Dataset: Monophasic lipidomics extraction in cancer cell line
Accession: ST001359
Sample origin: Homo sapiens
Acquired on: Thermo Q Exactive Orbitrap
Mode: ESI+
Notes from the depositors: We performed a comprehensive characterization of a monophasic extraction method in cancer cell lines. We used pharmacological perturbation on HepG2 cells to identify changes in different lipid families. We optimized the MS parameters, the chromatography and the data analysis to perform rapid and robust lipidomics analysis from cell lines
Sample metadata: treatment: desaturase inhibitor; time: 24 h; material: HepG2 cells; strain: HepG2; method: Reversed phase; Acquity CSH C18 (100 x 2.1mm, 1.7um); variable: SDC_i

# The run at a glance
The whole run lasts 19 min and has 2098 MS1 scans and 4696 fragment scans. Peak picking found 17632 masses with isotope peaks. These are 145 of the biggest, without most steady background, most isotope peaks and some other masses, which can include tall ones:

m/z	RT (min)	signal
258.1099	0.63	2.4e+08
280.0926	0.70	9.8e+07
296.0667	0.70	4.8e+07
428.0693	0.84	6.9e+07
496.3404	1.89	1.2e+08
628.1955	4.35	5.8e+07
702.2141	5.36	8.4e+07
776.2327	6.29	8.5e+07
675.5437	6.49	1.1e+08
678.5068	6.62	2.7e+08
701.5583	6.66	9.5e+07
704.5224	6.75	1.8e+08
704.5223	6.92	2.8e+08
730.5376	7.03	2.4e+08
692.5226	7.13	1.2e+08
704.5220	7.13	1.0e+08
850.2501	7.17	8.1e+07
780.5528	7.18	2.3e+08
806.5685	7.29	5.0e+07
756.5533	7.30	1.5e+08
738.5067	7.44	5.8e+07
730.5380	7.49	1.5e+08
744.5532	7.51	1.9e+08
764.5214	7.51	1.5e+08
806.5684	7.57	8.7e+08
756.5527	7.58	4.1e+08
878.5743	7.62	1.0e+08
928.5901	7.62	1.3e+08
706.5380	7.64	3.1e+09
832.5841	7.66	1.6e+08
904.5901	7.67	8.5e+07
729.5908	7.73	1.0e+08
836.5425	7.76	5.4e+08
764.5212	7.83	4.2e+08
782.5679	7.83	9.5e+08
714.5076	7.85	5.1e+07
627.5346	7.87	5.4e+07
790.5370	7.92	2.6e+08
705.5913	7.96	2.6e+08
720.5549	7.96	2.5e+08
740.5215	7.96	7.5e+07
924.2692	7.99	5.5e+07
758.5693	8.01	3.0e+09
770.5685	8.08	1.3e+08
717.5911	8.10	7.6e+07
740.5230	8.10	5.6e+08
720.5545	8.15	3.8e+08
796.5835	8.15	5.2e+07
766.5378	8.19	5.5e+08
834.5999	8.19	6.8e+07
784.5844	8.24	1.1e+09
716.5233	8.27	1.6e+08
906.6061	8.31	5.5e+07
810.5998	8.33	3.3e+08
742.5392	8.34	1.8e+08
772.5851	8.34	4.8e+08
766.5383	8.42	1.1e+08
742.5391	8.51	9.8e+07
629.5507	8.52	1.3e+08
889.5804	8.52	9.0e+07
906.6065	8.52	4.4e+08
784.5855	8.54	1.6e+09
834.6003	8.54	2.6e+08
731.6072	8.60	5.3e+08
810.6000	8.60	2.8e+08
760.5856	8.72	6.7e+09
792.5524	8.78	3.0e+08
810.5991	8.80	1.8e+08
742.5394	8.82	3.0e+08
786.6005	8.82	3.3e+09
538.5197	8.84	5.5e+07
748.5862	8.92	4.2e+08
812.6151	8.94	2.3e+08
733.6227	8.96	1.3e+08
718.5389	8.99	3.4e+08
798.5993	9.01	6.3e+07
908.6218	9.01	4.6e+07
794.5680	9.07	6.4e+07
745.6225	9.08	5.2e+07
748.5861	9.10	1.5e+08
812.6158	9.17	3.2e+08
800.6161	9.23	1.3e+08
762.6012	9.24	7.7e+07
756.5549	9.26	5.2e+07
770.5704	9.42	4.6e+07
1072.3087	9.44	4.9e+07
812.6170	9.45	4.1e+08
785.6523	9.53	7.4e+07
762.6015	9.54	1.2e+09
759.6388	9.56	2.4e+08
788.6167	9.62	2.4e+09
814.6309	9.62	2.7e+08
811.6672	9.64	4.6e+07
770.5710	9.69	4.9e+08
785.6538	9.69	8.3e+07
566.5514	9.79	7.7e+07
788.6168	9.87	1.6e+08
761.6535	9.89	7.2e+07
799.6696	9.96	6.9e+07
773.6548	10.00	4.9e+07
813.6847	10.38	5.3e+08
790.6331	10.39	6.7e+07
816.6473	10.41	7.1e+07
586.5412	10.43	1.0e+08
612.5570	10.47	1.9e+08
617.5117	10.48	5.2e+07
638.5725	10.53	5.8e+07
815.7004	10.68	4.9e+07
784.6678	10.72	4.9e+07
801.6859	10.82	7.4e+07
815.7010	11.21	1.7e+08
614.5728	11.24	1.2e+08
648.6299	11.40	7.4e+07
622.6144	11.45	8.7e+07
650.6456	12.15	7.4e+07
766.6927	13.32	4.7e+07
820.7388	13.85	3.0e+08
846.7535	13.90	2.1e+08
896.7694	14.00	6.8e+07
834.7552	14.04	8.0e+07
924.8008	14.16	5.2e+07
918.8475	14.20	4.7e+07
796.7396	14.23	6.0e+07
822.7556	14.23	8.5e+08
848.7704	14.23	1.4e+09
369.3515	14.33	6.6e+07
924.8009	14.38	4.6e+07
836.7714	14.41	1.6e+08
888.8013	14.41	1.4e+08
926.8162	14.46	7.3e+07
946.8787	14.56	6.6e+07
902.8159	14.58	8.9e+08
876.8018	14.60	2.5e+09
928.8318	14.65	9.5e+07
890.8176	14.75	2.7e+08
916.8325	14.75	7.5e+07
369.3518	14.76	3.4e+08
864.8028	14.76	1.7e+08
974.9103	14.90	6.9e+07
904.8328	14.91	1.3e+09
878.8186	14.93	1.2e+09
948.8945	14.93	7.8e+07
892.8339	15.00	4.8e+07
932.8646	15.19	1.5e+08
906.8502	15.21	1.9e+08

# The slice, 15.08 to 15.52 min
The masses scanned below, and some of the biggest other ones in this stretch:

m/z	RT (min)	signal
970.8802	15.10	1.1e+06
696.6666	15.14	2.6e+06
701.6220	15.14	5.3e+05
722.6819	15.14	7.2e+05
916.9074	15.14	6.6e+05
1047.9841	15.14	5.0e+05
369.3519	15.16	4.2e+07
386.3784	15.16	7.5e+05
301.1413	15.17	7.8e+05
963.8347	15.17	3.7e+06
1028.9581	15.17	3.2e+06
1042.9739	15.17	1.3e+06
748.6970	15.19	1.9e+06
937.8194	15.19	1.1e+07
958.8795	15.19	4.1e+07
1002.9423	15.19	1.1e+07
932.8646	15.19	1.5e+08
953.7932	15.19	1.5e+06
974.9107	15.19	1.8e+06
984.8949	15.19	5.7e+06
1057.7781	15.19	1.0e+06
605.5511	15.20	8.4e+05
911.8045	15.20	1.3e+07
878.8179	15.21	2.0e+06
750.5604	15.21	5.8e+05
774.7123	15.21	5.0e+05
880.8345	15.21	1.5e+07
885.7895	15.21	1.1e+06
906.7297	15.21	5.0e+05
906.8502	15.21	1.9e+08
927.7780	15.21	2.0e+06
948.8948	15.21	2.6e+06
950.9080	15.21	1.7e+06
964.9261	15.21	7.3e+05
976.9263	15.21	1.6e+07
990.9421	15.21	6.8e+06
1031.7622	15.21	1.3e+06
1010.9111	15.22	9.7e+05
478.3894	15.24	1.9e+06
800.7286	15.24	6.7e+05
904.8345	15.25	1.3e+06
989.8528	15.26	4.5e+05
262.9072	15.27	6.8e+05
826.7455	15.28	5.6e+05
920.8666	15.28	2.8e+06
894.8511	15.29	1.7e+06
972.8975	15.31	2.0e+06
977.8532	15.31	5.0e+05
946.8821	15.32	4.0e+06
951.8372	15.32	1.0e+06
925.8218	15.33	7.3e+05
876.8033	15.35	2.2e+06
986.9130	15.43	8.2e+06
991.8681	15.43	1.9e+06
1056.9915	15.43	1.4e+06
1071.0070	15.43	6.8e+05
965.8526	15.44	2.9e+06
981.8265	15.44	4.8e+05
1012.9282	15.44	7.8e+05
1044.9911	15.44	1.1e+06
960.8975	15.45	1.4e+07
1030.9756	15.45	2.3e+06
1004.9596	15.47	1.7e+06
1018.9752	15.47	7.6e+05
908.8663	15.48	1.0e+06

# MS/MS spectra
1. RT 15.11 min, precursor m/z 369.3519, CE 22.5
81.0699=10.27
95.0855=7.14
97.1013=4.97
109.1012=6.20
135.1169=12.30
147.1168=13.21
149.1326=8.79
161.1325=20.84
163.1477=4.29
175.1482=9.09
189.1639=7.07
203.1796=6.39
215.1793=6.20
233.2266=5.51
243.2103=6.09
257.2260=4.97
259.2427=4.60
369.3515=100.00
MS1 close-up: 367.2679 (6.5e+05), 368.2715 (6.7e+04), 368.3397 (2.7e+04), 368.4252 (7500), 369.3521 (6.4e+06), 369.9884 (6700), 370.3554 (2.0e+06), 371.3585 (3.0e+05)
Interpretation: The ion is C27H45+. Class: Steroids and steroid derivatives. May be an in-source fragment.
Assigned peaks: 369.3515: C27H45+ (precursor); 259.2427: C19H31+ loss of C8H14; 257.2260: C19H29+ loss of C8H16; 243.2103: C18H27+ loss of C9H18; 233.2266: C17H29+ loss of C10H16; 215.1793: C16H23+ loss of C11H22; 203.1796: C15H23+ loss of C12H22; 189.1639: C14H21+ loss of C13H24; 175.1482: C13H19+ loss of C14H26; 163.1477: C12H19+; 161.1325: C12H17+; 149.1326: C11H17+; 147.1168: C11H15+; 135.1169: C10H15+; 109.1012: C8H13+; 97.1013: C7H13+; 95.0855: C7H11+; 81.0699: C6H9+

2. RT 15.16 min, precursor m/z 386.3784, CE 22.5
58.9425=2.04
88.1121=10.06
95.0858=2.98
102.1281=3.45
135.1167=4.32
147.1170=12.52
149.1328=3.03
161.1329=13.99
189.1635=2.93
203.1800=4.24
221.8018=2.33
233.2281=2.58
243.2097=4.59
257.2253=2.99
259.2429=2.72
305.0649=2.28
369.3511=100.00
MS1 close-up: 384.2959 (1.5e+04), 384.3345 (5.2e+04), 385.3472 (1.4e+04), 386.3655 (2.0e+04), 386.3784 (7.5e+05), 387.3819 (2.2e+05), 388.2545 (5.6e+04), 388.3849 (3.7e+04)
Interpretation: Ion C27H48N+, likely [M+H]+ of C27H47N; structure open. Class: Steroids and steroid derivatives.
Assigned peaks: 369.3511: C27H45+ loss of NH3; 243.2097: C18H27+ loss of C9H21N; 203.1800: C15H23+ loss of C12H25N; 161.1329: C12H17+; 147.1170: C11H15+; 135.1167: C10H15+; 88.1121: C5H14N+

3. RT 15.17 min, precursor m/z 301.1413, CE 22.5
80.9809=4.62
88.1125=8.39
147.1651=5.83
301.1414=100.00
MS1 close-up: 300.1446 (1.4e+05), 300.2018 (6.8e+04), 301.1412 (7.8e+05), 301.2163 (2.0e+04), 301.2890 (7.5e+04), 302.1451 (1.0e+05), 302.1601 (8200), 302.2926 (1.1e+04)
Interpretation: The ion is C16H22NaO4+. This ion alone may not settle the call.

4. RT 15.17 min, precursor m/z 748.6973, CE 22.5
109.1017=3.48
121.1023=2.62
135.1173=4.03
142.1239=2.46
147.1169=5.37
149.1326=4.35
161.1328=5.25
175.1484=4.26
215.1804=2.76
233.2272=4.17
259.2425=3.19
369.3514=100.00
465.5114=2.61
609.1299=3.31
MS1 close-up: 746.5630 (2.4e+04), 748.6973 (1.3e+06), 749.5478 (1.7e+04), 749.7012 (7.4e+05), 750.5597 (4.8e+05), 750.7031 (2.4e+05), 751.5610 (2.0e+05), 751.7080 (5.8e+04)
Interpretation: Lipid: CE 24:3 (C51H86O2, [M+NH4]+). Double-bond position and branching are not determined.
Assigned peaks: 369.3514: C27H45+; 233.2272: C17H29+; 175.1484: C13H19+; 161.1328: C12H17+; 149.1326: C11H17+; 147.1169: C11H15+; 135.1173: C10H15+

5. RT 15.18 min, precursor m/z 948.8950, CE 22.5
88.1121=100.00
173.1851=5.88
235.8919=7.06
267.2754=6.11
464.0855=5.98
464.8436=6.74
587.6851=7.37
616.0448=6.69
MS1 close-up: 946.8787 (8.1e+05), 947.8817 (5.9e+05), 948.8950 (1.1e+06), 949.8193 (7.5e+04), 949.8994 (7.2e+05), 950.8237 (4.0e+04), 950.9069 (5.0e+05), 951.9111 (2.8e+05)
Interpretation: Tentative composition C60H118NO6+.

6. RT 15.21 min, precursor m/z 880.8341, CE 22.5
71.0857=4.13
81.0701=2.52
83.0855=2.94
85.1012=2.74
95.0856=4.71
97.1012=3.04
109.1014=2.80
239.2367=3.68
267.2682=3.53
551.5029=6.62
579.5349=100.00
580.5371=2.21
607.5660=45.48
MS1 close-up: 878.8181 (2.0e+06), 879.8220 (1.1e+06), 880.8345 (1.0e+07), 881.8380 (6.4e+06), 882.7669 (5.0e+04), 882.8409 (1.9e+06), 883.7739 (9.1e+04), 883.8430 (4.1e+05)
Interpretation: Level 3: TG 52:0 | C55H106O6 | [M+NH4]+. Sum composition; the individual chains are not resolved.
Assigned peaks: 607.5660: C39H75O4+; 579.5349: C37H71O4+; 551.5029: C35H67O4+; 95.0856: C7H11+; 71.0857: C5H11+

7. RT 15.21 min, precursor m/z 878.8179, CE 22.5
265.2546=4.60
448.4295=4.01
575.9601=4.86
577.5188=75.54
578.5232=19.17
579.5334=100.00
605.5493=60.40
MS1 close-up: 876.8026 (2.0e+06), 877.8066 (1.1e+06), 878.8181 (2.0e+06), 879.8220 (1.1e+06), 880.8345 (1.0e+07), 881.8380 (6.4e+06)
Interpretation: Level 3: TG 52:1 | C55H104O6 | [M+NH4]+.
Assigned peaks: 605.5493: C39H73O4+; 579.5334: C37H71O4+; 577.5188: C37H69O4+

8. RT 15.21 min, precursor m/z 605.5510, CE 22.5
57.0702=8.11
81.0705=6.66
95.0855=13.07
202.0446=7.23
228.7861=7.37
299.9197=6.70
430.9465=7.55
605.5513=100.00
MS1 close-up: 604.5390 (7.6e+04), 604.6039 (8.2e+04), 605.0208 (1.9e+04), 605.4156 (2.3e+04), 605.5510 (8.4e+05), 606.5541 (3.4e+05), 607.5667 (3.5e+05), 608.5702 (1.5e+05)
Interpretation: Tentative composition C39H73O4+.

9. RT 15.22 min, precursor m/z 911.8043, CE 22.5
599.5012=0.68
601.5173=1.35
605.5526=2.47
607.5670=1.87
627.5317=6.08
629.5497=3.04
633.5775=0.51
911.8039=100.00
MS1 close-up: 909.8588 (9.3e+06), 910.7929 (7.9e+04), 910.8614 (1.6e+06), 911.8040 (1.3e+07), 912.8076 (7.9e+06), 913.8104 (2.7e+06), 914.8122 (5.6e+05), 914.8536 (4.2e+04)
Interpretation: Ion C57H108NaO6+, likely [M+Na]+ of C57H108O6; structure open. Class: Glycerolipids.
Assigned peaks: 911.8039: C57H108NaO6+ (precursor); 633.5775: C39H78NaO4+; 627.5317: C39H72NaO4+; 605.5526: C39H73O4+; 599.5012: C37H68NaO4+

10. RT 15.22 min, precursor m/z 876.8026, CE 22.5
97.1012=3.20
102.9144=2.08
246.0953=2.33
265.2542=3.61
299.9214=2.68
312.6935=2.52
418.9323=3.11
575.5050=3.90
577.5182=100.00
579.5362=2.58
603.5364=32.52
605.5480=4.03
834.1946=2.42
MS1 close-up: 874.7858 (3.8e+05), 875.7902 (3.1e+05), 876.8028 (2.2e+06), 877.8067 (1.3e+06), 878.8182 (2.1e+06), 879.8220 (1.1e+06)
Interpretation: [M+NH4]+ of TG 52:2, C55H102O6 (rule-based lipid annotation).
Assigned peaks: 605.5480: C39H73O4+; 603.5364: C39H71O4+; 577.5182: C37H69O4+

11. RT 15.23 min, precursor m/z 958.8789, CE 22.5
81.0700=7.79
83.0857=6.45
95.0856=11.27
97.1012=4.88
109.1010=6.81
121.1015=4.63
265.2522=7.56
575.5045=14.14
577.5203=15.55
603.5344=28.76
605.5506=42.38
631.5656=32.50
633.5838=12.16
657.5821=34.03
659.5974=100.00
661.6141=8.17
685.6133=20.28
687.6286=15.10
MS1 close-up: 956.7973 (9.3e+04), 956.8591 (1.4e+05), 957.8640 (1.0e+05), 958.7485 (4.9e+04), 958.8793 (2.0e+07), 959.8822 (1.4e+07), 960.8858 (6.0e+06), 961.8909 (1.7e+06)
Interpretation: Level 3: TG 58:3 | C61H112O6 | [M+NH4]+. Sum composition; the individual chains are not resolved.
Assigned peaks: 687.6286: C45H83O4+; 685.6133: C45H81O4+; 661.6141: C43H81O4+; 659.5974: C43H79O4+; 657.5821: C43H77O4+; 633.5838: C41H77O4+; 631.5656: C41H75O4+; 605.5506: C39H73O4+; 603.5344: C39H71O4+; 577.5203: C37H69O4+; 575.5045: C37H67O4+; 265.2522: C18H33O+; 121.1015: C9H13+; 109.1010: C8H13+; 97.1012: C7H13+; 95.0856: C7H11+; 83.0857: C6H11+; 81.0700: C6H9+

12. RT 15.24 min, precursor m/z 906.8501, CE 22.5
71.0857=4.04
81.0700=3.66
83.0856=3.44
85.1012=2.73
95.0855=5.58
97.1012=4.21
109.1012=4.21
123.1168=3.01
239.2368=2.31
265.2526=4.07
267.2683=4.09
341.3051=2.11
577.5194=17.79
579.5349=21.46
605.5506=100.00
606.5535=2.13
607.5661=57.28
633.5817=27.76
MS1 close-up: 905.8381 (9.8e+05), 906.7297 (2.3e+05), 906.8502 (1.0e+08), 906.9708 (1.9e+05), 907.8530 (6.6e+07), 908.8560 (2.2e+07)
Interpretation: Elutes with scan 9, and the two masses fit one molecule, C57H108O6, as [M+Na]+ there and [M+NH4]+ here. Level 3: TG 54:1 | C57H108O6 | [M+NH4]+. Only the total of carbons and double bonds is known.
Assigned peaks: 633.5817: C41H77O4+; 607.5661: C39H75O4+; 605.5506: C39H73O4+; 579.5349: C37H71O4+; 577.5194: C37H69O4+; 267.2683: C18H35O+; 265.2526: C18H33O+; 109.1012: C8H13+; 97.1012: C7H13+; 95.0855: C7H11+; 71.0857: C5H11+

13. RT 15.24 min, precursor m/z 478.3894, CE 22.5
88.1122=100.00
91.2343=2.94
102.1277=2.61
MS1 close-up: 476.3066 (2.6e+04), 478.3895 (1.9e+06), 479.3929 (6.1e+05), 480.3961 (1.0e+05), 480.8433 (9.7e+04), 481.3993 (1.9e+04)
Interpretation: The ion is C29H52NO4+.
Assigned peaks: 88.1122: C5H14N+

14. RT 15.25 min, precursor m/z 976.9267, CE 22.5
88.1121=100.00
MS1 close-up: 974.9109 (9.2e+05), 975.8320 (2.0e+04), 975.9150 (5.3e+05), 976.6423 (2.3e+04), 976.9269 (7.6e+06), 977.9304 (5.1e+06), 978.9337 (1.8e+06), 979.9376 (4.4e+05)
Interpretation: Tentative composition C62H122NO6+. A better scan would help confirm this.

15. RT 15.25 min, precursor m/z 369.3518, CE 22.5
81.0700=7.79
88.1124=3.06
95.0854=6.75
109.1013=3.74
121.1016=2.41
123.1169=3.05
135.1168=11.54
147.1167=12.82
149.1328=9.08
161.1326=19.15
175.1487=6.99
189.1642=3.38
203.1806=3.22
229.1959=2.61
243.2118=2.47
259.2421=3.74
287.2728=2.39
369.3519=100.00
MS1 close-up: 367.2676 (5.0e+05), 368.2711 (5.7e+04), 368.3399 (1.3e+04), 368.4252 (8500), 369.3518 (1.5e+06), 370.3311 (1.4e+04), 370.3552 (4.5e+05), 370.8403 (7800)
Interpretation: Comes out with scan 2, and together they fit one molecule, C27H47N, as [M+H]+ there and [M+H-NH3]+ here. That would make the ion C27H45+.
Assigned peaks: 369.3519: C27H45+ (precursor); 287.2728: C21H35+ loss of C6H10; 259.2421: C19H31+ loss of C8H14; 243.2118: C18H27+ loss of C9H18; 229.1959: C17H25+ loss of C10H20; 203.1806: C15H23+ loss of C12H22; 189.1642: C14H21+ loss of C13H24; 175.1487: C13H19+ loss of C14H26; 161.1326: C12H17+; 149.1328: C11H17+; 147.1167: C11H15+; 135.1168: C10H15+; 123.1169: C9H15+; 121.1016: C9H13+; 109.1013: C8H13+; 95.0854: C7H11+; 81.0700: C6H9+

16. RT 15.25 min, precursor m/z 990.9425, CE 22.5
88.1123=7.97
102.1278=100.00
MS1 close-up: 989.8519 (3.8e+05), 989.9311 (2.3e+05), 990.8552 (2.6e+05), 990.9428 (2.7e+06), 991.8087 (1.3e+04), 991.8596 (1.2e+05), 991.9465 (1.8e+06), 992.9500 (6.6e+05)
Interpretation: Tentative composition C63H124NO6+.

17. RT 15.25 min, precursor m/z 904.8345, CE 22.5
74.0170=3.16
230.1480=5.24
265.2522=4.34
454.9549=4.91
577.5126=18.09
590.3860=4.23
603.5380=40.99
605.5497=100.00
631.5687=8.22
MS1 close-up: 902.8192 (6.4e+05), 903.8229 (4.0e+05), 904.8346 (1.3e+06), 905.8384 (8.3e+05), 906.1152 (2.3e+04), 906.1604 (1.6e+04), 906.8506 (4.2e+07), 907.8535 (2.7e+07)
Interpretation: triacylglycerol; TG 54:2; C57H106O6; [M+NH4]+. Sum composition; the individual chains are not resolved.
Assigned peaks: 631.5687: C41H75O4+; 605.5497: C39H73O4+; 603.5380: C39H71O4+; 265.2522: C18H33O+

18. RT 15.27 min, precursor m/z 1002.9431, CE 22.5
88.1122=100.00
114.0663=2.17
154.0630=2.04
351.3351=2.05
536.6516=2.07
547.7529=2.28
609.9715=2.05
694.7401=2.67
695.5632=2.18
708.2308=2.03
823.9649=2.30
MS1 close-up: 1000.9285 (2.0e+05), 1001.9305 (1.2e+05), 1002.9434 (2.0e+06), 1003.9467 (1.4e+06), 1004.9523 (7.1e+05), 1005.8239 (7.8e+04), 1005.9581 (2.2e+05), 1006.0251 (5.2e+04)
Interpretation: Tentative composition C64H124NO6+.

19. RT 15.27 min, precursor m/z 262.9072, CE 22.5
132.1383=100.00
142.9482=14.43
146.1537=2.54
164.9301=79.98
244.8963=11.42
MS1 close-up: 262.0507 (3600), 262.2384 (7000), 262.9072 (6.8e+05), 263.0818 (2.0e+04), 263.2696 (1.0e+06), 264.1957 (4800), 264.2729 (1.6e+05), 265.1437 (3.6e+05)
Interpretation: Reads as inorganic or metal-containing ion. The spectrum may be mixed.

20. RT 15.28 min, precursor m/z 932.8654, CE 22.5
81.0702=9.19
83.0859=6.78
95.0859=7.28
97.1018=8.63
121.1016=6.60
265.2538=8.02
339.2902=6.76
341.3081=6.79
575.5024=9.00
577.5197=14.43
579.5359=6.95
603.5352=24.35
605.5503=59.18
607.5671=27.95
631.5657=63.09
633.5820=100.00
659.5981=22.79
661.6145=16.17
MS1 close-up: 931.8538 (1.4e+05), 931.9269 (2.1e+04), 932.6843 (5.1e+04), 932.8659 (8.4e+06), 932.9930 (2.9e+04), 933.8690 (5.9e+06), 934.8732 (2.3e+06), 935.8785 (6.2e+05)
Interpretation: Lipid: TG 56:2 (C59H110O6, [M+NH4]+).
Assigned peaks: 661.6145: C43H81O4+; 659.5981: C43H79O4+; 633.5820: C41H77O4+; 631.5657: C41H75O4+; 607.5671: C39H75O4+; 605.5503: C39H73O4+; 603.5352: C39H71O4+; 579.5359: C37H71O4+; 577.5197: C37H69O4+; 575.5024: C37H67O4+; 339.2902: C21H39O3+; 265.2538: C18H33O+; 121.1016: C9H13+; 97.1018: C7H13+; 95.0859: C7H11+; 83.0859: C6H11+; 81.0702: C6H9+

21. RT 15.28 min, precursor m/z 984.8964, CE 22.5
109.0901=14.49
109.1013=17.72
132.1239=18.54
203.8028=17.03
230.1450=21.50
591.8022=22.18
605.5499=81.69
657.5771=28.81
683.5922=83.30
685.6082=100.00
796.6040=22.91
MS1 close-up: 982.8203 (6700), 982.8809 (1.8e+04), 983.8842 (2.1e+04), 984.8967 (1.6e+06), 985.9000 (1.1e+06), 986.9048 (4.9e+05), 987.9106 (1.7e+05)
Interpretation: [M+NH4]+ of TG 60:4, C63H114O6 (rule-based lipid annotation). Sum composition; the individual chains are not resolved.
Assigned peaks: 605.5499: C39H73O4+; 109.1013: C8H13+

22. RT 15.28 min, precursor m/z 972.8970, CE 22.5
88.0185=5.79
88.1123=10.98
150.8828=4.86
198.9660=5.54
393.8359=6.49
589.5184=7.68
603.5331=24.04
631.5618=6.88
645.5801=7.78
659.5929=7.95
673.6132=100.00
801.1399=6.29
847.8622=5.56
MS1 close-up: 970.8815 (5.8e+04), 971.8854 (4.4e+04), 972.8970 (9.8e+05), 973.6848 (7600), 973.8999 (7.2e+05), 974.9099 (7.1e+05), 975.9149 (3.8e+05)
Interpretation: The ion is C62H118NO6+.
Assigned peaks: 847.8622: C60H111O+ loss of C2H7NO5; 673.6132: C44H81O4+; 645.5801: C42H77O4+; 603.5331: C39H71O4+; 589.5184: C38H69O4+

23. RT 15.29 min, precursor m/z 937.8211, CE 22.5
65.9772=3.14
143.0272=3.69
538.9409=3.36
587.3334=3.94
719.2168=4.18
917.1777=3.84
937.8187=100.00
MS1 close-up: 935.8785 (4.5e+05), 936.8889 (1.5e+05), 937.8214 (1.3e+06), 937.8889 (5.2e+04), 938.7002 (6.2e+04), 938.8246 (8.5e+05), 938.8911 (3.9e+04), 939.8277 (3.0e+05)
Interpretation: Appears at about the same time as scan 20, and the two masses fit one molecule, C59H110O6, as [M+NH4]+ there and [M+Na]+ here. Without that clue: Tentative composition C61H109O6+. A better scan would help confirm this.

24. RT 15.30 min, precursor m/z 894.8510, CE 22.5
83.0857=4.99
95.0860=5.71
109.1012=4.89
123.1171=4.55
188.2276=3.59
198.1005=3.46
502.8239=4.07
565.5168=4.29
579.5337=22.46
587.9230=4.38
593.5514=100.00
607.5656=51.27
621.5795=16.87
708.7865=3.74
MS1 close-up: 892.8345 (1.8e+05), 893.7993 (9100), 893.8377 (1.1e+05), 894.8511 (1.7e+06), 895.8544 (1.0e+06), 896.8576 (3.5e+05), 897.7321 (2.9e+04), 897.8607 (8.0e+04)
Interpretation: Level 3: TG 53:0 | C56H108O6 | [M+NH4]+.
Assigned peaks: 621.5795: C40H77O4+; 607.5656: C39H75O4+; 593.5514: C38H73O4+; 579.5337: C37H71O4+; 565.5168: C36H69O4+; 123.1171: C9H15+; 109.1012: C8H13+; 95.0860: C7H11+; 83.0857: C6H11+

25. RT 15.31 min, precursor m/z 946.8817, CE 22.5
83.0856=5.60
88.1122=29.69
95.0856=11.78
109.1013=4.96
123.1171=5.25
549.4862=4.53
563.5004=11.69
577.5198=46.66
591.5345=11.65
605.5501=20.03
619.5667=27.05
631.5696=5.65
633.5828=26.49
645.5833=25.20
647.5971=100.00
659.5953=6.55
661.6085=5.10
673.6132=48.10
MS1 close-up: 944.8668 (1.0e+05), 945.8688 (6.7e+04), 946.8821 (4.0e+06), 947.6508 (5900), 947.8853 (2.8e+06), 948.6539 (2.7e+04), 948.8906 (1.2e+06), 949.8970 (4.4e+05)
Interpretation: The ion is C60H116NO6+. Class: Glycerolipids.
Assigned peaks: 673.6132: C44H81O4+; 659.5953: C43H79O4+; 647.5971: C42H79O4+; 645.5833: C42H77O4+; 633.5828: C41H77O4+; 631.5696: C41H75O4+; 619.5667: C40H75O4+; 605.5501: C39H73O4+; 591.5345: C38H71O4+; 577.5198: C37H69O4+; 563.5004: C36H67O4+; 549.4862: C35H65O4+; 123.1171: C9H15+; 109.1013: C8H13+; 95.0856: C7H11+; 83.0856: C6H11+

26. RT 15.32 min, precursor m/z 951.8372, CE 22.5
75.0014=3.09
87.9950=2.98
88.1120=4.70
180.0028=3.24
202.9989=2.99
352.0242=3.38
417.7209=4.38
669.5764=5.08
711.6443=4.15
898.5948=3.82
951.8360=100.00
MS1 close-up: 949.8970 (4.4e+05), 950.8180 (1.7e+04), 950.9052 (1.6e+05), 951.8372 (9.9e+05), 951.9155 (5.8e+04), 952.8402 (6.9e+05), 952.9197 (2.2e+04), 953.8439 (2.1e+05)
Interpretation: The ion is C60H112NaO6+. This ion alone may not settle the call.

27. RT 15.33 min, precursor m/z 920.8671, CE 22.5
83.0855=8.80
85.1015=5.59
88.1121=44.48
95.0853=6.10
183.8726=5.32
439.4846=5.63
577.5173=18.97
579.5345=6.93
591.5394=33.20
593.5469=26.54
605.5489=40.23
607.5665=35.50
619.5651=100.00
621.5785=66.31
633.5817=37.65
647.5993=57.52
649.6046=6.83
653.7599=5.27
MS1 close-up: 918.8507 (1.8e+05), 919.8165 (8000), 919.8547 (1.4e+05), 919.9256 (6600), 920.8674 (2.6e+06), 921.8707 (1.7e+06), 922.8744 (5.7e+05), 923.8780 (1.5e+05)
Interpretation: The ion is C58H114NO6+. Class: Glycerolipids.
Assigned peaks: 647.5993: C42H79O4+; 633.5817: C41H77O4+; 621.5785: C40H77O4+; 619.5651: C40H75O4+; 607.5665: C39H75O4+; 605.5489: C39H73O4+; 593.5469: C38H73O4+; 579.5345: C37H71O4+; 577.5173: C37H69O4+; 439.4846: C30H63O+; 95.0853: C7H11+; 85.1015: C6H13+; 83.0855: C6H11+

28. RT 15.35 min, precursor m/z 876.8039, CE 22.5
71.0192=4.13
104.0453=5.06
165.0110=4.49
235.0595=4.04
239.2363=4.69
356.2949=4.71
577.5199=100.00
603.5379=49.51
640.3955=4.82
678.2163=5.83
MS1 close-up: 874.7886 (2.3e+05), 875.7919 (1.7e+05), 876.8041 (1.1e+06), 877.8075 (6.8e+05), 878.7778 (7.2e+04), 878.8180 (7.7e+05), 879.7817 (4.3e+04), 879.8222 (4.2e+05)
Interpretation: Level 3: TG 52:2 | C55H102O6 | [M+NH4]+. Sum composition; the individual chains are not resolved.
Assigned peaks: 603.5379: C39H71O4+; 577.5199: C37H69O4+; 356.2949: C24H38NO+; 239.2363: C16H31O+

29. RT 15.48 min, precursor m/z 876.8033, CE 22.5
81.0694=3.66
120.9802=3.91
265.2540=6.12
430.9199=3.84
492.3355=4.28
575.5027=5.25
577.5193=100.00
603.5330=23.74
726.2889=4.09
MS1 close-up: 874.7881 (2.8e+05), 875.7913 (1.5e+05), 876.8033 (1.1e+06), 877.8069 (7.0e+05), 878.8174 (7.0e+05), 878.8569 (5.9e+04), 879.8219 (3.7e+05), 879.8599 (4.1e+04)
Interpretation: Level 3: TG 52:2 | C55H102O6 | [M+NH4]+. Only the total of carbons and double bonds is known.
Assigned peaks: 603.5330: C39H71O4+; 577.5193: C37H69O4+; 575.5027: C37H67O4+; 265.2540: C18H33O+

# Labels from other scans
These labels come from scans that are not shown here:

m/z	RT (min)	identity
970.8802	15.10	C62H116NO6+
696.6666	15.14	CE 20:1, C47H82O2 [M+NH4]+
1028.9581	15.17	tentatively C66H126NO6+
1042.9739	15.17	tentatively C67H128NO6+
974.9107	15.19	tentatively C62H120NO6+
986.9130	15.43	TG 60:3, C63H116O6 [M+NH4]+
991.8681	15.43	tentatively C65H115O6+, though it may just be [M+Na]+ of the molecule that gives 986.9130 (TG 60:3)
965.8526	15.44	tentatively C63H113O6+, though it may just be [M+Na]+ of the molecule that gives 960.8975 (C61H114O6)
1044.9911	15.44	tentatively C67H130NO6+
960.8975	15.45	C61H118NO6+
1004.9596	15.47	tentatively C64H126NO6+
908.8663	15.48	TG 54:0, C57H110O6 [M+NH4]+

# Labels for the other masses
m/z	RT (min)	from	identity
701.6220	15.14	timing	probably [M+Na]+ of the molecule that gives 696.6666 (CE 20:1)
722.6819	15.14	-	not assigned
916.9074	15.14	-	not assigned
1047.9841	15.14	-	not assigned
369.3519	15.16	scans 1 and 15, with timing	probably [M+H-NH3]+ of the molecule that gives 386.3784 (C27H47N)
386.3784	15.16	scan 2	probably C27H47N [M+H]+
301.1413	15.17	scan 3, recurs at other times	probably C16H22NaO4+ (perhaps background, or a peak's tail)
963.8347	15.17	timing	probably [M+Na]+ of the molecule that gives 958.8795 (TG 58:3)
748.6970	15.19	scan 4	CE 24:3, C51H86O2 [M+NH4]+
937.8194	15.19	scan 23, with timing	tentatively C61H109O6+, though it may just be [M+Na]+ of the molecule that gives 932.8646 (TG 56:2)
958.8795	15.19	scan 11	TG 58:3, C61H112O6 [M+NH4]+
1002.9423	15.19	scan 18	tentatively C64H124NO6+
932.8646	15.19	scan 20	TG 56:2, C59H110O6 [M+NH4]+
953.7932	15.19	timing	probably [M+K]+ of the molecule that gives 932.8646 (TG 56:2)
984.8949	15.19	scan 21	TG 60:4, C63H114O6 [M+NH4]+
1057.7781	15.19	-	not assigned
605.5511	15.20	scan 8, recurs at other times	tentatively C39H73O4+ (perhaps background, or a peak's tail)
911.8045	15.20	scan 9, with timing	probably [M+Na]+ of the molecule that gives 906.8502 (TG 54:1)
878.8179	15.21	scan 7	TG 52:1, C55H104O6 [M+NH4]+
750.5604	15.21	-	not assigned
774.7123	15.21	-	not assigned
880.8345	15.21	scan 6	TG 52:0, C55H106O6 [M+NH4]+
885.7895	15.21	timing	probably [M+Na]+ of the molecule that gives 880.8345 (TG 52:0)
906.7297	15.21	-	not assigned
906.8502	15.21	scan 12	TG 54:1, C57H108O6 [M+NH4]+
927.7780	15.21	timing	probably [M+K]+ of the molecule that gives 906.8502 (TG 54:1)
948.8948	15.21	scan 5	tentatively C60H118NO6+
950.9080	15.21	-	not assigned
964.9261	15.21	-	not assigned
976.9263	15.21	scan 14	tentatively C62H122NO6+
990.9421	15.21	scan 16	tentatively C63H124NO6+
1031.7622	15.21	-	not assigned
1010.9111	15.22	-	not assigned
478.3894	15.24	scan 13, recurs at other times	C29H52NO4+ (perhaps background, or a peak's tail)
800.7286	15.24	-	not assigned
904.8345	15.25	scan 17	TG 54:2, C57H106O6 [M+NH4]+
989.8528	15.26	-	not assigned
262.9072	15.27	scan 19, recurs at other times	probably an inorganic or metal-containing ion (perhaps background, or a peak's tail)
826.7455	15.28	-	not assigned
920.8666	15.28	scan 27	C58H114NO6+
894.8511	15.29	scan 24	TG 53:0, C56H108O6 [M+NH4]+
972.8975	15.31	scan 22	C62H118NO6+
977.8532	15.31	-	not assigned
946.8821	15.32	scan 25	C60H116NO6+
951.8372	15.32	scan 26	probably C60H112NaO6+
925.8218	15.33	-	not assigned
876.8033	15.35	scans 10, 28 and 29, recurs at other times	TG 52:2, C55H102O6 [M+NH4]+ (perhaps background, or a peak's tail)
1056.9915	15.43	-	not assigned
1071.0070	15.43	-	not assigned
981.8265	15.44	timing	probably [M+K]+ of the molecule that gives 960.8975 (C61H114O6)
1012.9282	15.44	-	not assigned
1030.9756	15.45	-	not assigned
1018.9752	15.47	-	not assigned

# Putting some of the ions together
- At 15.14 min, 2 masses probably come from one molecule, CE 20:1 (C47H82O2): 696.6666 [M+NH4]+ and 701.6220 [M+Na]+.
- At 15.16 min, 2 masses probably come from one molecule, C27H47N: 386.3784 [M+H]+ and 369.3519 [M+H-NH3]+.
- At 15.19 min, 2 masses probably come from one molecule, TG 58:3 (C61H112O6): 958.8795 [M+NH4]+ and 963.8347 [M+Na]+.
- At 15.19 min, 2 masses probably come from one molecule, TG 56:2 (C59H110O6): 932.8646 [M+NH4]+ and 953.7932 [M+K]+.
- At 15.21 min, 3 masses probably come from one molecule, TG 54:1 (C57H108O6): 906.8502 [M+NH4]+, 911.8045 [M+Na]+ and 927.7780 [M+K]+.
- At 15.21 min, 2 masses probably come from one molecule, TG 52:0 (C55H106O6): 880.8345 [M+NH4]+ and 885.7895 [M+Na]+.
- At 15.45 min, 2 masses probably come from one molecule, C61H114O6: 960.8975 [M+NH4]+ and 981.8265 [M+K]+.